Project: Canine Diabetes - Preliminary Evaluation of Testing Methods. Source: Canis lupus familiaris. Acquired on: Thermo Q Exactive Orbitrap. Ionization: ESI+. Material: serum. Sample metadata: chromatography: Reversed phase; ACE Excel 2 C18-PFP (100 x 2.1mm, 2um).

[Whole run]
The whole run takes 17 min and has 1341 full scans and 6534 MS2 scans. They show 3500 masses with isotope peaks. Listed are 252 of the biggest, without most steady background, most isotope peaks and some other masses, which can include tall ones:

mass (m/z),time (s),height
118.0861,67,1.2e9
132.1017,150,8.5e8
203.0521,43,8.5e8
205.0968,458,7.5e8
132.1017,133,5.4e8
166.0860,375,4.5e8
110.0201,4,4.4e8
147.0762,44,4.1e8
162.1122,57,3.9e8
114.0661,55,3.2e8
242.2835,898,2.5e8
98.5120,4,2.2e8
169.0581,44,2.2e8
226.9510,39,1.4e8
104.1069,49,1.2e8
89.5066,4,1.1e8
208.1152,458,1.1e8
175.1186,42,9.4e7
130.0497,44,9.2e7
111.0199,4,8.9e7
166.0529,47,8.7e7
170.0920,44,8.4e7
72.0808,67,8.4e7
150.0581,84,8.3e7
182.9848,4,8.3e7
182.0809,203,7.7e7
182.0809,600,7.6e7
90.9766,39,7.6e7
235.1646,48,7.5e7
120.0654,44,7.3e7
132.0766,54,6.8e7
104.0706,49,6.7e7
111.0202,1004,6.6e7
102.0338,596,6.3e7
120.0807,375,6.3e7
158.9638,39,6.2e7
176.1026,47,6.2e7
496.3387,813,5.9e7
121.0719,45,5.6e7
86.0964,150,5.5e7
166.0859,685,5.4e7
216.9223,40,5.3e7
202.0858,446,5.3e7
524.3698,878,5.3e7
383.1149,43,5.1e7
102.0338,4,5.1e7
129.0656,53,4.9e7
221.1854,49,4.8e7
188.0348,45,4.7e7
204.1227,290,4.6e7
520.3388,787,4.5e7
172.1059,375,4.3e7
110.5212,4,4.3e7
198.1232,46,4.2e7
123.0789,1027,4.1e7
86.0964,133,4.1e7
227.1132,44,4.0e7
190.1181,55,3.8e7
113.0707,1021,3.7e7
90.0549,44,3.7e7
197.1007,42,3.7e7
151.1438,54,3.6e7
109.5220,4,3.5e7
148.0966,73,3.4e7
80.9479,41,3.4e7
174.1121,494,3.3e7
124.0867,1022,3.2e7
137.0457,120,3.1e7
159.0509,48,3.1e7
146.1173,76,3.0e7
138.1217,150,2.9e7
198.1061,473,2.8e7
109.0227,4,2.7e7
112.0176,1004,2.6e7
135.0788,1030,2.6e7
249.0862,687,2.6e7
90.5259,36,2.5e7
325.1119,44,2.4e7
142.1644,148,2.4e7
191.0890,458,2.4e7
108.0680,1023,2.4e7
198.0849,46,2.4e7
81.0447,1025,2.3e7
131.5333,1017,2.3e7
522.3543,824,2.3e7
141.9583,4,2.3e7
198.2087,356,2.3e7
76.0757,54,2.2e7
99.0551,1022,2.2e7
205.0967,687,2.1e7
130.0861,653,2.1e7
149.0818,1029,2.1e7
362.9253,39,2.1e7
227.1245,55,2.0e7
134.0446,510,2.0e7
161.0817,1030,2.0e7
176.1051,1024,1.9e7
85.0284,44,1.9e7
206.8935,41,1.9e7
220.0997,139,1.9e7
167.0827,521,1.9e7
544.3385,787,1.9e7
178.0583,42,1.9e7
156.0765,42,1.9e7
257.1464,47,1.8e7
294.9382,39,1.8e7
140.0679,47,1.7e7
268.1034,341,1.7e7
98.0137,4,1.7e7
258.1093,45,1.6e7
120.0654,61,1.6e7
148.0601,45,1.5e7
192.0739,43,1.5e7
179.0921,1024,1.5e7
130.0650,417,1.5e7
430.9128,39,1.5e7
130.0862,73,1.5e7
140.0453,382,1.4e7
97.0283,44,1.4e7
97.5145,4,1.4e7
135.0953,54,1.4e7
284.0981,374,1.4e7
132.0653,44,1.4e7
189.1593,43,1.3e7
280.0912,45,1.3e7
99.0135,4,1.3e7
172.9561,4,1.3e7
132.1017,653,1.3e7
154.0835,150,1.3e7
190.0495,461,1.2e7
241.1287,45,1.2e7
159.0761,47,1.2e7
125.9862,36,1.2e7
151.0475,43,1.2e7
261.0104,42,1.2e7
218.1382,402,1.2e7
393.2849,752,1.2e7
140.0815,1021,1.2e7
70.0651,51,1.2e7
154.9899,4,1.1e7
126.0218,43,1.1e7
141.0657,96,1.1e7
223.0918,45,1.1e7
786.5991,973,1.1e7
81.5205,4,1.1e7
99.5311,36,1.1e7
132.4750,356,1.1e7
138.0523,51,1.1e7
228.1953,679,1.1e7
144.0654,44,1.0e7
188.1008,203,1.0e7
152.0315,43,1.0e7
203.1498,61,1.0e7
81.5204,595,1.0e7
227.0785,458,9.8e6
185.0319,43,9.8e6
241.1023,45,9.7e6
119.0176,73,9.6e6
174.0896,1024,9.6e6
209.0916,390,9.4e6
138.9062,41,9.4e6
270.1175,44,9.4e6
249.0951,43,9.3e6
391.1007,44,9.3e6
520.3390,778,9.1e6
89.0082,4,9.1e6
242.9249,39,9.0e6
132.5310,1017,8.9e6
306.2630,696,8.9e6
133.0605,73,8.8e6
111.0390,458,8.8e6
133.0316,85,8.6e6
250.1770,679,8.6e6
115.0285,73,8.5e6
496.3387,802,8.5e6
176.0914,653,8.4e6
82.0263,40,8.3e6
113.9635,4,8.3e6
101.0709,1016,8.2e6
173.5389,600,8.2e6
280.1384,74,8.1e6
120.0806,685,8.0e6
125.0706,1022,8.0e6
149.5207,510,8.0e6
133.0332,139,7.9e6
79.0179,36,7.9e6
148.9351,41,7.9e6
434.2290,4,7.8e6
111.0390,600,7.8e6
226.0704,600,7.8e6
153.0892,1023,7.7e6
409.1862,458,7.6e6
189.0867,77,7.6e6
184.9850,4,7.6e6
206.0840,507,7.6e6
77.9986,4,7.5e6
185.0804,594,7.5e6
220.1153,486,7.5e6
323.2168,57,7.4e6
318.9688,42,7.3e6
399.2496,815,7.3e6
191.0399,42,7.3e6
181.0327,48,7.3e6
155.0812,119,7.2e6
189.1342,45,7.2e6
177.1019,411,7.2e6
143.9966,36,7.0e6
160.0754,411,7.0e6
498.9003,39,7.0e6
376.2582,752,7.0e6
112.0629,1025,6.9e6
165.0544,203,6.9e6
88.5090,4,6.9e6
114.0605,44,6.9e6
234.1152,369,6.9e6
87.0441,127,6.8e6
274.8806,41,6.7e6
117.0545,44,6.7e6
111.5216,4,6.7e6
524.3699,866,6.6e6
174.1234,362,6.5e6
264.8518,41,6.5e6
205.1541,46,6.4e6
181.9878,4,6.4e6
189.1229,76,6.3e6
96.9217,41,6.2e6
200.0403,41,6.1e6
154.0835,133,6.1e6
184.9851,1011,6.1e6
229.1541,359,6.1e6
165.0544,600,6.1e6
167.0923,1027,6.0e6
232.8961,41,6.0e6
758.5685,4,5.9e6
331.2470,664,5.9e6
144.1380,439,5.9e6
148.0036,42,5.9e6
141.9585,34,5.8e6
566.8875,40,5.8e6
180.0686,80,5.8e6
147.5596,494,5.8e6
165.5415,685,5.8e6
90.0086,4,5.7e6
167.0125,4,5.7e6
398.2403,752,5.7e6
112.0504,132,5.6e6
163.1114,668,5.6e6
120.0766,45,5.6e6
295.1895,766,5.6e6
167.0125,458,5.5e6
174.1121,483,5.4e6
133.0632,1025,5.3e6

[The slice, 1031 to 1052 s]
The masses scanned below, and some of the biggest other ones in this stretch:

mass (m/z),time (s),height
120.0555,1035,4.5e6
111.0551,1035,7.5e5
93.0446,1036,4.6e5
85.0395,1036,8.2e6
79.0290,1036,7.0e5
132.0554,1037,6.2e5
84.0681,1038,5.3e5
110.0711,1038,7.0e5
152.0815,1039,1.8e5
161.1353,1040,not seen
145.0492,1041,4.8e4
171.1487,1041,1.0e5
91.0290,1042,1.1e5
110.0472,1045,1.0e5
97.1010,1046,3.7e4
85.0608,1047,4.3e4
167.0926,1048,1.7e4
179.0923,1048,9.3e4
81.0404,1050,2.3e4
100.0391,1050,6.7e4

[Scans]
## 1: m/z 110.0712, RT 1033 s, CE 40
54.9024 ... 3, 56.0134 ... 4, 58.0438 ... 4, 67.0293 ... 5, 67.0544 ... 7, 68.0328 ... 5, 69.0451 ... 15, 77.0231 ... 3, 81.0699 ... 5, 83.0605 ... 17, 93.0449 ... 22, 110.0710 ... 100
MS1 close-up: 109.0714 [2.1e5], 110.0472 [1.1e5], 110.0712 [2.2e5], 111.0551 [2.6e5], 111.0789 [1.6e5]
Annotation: Composition C5H8N3+; not identified further.
Peaks: 110.0710 C5H8N3+ precursor | 93.0449 C5H5N2+ | 83.0605 C4H7N2+ | 69.0451 C3H5N2+ | 67.0293 C3H3N2+

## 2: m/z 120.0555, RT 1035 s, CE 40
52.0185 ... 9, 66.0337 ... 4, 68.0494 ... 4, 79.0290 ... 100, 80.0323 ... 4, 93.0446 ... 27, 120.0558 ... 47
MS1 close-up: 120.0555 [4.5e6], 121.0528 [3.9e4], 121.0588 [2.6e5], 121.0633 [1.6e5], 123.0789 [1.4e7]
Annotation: Composition C6H6N3+; not identified further.
Peaks: 120.0558 C6H6N3+ precursor | 93.0446 C5H5N2+ | 79.0290 C4H3N2+ | 66.0337 C4H4N+ | 52.0185 C3H2N+

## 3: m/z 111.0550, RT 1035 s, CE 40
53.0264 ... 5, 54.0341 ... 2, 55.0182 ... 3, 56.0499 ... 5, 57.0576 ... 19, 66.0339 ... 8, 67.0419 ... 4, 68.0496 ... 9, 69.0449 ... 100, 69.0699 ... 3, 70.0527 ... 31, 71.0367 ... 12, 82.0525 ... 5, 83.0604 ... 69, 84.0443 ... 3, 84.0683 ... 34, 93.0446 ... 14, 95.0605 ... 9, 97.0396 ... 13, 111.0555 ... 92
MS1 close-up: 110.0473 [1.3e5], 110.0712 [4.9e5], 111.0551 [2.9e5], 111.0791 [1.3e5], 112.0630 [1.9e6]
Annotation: Composition C5H7N2O+; not identified further.
Peaks: 111.0555 C5H7N2O+ precursor | 97.0396 C4H5N2O+ | 93.0446 C5H5N2+ | 83.0604 C4H7N2+ | 69.0449 C3H5N2+ | 68.0496 C4H6N+ | 66.0339 C4H4N+ | 56.0499 C3H6N+
Possible structures (probability): 1-methylpyrimidin-1-ium-5-ol, C[n+]1cncc(O)c1 as [M]+, p=8% | 4-methyl-1H-pyrazin-4-ium-2-one, C[n+]1ccnc([O-])c1 as [M]+, p=5% | other, p=87%

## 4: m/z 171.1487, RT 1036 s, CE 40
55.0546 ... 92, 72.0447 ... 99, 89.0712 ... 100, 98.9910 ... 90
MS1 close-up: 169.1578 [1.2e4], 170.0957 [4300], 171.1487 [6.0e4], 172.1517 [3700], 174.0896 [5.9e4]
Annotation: Likely formula C9H18N2O ([M+H]+, ion C9H19N2O+).
Peaks: 89.0712 C3H9N2O+ | 72.0447 C3H6NO+ | 55.0546 C4H7+
Possible structures for C9H18N2O [M+H]+ (probability): 3-Cyclohexyl-1,1-dimethylurea, CN(C)C(=O)NC1CCCCC1, p=12% | N,N,4,4,6-pentamethyl-5,6-dihydro-1,3-oxazin-2-amine, CC1CC(C)(C)N=C(N(C)C)O1, p=3% | other, p=85%

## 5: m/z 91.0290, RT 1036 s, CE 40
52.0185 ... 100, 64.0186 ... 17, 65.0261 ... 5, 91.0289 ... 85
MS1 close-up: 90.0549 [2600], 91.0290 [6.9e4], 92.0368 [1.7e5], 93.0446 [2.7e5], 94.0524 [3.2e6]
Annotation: Ion formula probably C5H3N2+. Possibly formed in the source.
Peaks: 91.0289 C5H3N2+ precursor | 64.0186 C4H2N+ | 52.0185 C3H2N+

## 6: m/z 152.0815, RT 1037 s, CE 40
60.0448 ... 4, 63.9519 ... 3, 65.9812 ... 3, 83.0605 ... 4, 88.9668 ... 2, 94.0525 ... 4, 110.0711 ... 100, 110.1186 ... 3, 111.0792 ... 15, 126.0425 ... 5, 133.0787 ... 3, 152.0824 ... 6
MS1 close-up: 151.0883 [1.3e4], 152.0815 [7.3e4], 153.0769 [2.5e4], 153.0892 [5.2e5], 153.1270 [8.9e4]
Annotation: Composition C7H10N3O+; not identified further.
Peaks: 152.0824 C7H10N3O+ precursor | 110.0711 C5H8N3+

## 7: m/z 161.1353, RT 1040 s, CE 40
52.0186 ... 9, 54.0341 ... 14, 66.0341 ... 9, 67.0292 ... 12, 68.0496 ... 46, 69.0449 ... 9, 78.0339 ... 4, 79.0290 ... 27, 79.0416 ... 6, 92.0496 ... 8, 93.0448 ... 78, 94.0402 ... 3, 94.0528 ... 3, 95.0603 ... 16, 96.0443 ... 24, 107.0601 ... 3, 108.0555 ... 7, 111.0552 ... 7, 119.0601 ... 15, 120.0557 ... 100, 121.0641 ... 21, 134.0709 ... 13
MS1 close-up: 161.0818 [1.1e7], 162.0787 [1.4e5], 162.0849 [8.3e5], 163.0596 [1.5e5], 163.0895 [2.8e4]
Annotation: Not annotated. The spectrum may be mixed.

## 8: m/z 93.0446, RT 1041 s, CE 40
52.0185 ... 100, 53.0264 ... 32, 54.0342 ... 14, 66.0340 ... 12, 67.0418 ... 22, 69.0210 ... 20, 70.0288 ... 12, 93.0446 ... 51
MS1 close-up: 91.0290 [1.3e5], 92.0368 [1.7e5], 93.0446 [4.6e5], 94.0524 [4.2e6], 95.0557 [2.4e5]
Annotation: Composition C5H5N2+; not identified further.
Peaks: 93.0446 C5H5N2+ precursor | 66.0340 C4H4N+ | 54.0342 C3H4N+ | 52.0185 C3H2N+

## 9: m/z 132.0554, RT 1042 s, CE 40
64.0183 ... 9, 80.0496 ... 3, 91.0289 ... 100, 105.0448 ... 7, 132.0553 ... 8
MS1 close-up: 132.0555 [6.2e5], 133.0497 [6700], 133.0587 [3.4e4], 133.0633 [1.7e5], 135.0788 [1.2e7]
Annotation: Composition C7H6N3+; not identified further.
Peaks: 132.0553 C7H6N3+ precursor | 105.0448 C6H5N2+ | 91.0289 C5H3N2+ | 64.0183 C4H2N+

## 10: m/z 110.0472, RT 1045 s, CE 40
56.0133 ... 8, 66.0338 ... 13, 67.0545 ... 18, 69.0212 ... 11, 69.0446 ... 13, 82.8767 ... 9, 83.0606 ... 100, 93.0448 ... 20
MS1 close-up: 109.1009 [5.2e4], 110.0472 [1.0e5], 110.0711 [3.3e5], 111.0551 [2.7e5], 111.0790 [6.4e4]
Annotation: No annotation. The spectrum may be mixed.

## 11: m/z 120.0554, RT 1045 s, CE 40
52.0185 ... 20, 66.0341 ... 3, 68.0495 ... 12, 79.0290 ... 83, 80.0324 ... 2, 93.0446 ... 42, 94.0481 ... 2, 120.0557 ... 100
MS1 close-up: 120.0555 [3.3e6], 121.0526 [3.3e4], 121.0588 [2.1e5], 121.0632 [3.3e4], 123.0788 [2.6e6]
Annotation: Composition C6H6N3+; not identified further.
Peaks: 120.0557 C6H6N3+ precursor | 93.0446 C5H5N2+ | 79.0290 C4H3N2+ | 52.0185 C3H2N+

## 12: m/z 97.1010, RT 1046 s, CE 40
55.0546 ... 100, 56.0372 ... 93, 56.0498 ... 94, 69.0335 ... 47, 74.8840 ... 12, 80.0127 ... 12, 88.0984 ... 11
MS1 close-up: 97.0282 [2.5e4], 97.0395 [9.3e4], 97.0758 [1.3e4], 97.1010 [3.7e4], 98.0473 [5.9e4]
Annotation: Ion formula probably C7H13+. Some main peaks are unassigned, so the spectrum may be mixed. The spectrum may be mixed.

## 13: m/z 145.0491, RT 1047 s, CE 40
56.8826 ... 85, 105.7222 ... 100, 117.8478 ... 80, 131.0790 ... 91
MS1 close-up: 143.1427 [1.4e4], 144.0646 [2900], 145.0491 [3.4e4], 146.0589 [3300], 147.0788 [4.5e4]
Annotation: Composition C6H9O4+; not identified further. A better scan would help confirm this. Some main peaks are unassigned, so the spectrum may be mixed.

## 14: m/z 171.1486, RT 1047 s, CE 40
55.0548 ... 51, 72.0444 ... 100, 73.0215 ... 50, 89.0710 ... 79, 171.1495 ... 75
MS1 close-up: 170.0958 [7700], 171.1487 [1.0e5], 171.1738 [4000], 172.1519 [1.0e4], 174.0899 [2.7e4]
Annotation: Likely formula C9H18N2O ([M+H]+, ion C9H19N2O+).
Peaks: 171.1495 C9H19N2O+ precursor | 89.0710 C3H9N2O+ | 72.0444 C3H6NO+ | 55.0548 C4H7+
Possible structures for C9H18N2O [M+H]+ (probability): 3-Cyclohexyl-1,1-dimethylurea, CN(C)C(=O)NC1CCCCC1, p=47% | N,N,4,4,6-pentamethyl-5,6-dihydro-1,3-oxazin-2-amine, CC1CC(C)(C)N=C(N(C)C)O1, p=7% | other, p=46%

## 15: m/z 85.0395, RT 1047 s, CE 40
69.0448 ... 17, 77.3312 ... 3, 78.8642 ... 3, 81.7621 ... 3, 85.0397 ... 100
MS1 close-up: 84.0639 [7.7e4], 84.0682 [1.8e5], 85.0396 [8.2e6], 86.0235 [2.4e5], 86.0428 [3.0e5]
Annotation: Composition C3H5N2O+; not identified further. A better scan would help confirm this.

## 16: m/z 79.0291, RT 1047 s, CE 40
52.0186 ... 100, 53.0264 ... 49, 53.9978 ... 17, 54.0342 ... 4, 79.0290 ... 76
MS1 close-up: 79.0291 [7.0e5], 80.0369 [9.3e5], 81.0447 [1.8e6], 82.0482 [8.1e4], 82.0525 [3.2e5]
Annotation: Likely formula C4H2N2 ([M+H]+, ion C4H3N2+). A better scan would help confirm this.
Peaks: 79.0290 C4H3N2+ precursor | 52.0186 C3H2N+

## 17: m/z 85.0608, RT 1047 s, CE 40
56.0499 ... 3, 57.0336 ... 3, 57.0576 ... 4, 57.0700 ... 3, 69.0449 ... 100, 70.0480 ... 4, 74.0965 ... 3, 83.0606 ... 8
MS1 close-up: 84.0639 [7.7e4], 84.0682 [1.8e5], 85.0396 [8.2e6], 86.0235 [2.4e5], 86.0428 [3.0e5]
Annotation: No confident match or formula. The spectrum may be mixed.

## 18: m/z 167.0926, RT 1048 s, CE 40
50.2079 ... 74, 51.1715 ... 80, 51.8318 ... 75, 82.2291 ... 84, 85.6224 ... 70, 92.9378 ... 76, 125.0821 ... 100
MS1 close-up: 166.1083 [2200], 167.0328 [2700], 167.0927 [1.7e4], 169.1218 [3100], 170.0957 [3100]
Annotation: Ion formula probably C7H11N4O+. A better scan would help confirm this. Some main peaks are unassigned, so the spectrum may be mixed.

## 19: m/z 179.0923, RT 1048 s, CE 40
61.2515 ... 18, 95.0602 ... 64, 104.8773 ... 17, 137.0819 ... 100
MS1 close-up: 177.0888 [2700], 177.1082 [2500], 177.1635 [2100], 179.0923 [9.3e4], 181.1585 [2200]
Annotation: Likely formula C8H10N4O ([M+H]+, ion C8H11N4O+).
Peaks: 137.0819 C6H9N4+ | 95.0602 C5H7N2+
Possible structures for C8H10N4O [M+H]+ (probability): Cc1nc(N)nc2c1CCC(=O)N2, p=12% | other, p=88%

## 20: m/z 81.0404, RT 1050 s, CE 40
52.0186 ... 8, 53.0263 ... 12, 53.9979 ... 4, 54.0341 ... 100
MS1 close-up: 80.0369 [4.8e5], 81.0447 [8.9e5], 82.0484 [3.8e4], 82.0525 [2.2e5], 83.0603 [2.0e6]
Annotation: Unknown. The spectrum may be mixed.

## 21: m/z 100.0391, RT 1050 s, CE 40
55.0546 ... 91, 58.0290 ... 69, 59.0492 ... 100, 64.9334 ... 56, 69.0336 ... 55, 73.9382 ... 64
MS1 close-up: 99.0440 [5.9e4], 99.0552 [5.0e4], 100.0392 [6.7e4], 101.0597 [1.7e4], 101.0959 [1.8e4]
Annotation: Likely formula C4H5NO2 ([M+H]+, ion C4H6NO2+). Some main peaks are unassigned, so the spectrum may be mixed.

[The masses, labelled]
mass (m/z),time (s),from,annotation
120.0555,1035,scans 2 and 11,C6H6N3+
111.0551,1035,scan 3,C5H7N2O+
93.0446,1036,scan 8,C5H5N2+
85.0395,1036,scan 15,probably C3H5N2O+
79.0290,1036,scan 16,probably C4H2N2 [M+H]+
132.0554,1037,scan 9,C7H6N3+
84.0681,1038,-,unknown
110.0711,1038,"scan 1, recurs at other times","C5H8N3+ (perhaps background, or a peak's tail)"
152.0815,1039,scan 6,C7H10N3O+
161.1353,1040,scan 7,unknown
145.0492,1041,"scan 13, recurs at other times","probably C6H9O4+ (the spectrum may be mixed) (perhaps background, or a peak's tail)"
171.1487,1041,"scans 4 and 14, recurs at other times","probably C9H18N2O [M+H]+ (perhaps background, or a peak's tail)"
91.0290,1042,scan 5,tentatively C5H3N2+
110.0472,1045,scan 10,unknown
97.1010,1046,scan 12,tentatively C7H13+ (the spectrum may be mixed)
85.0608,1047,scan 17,unknown
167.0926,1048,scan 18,tentatively C7H11N4O+ (the spectrum may be mixed)
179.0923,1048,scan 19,probably C8H10N4O [M+H]+
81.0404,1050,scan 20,unknown
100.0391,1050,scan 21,probably C4H5NO2 [M+H]+ (the spectrum may be mixed)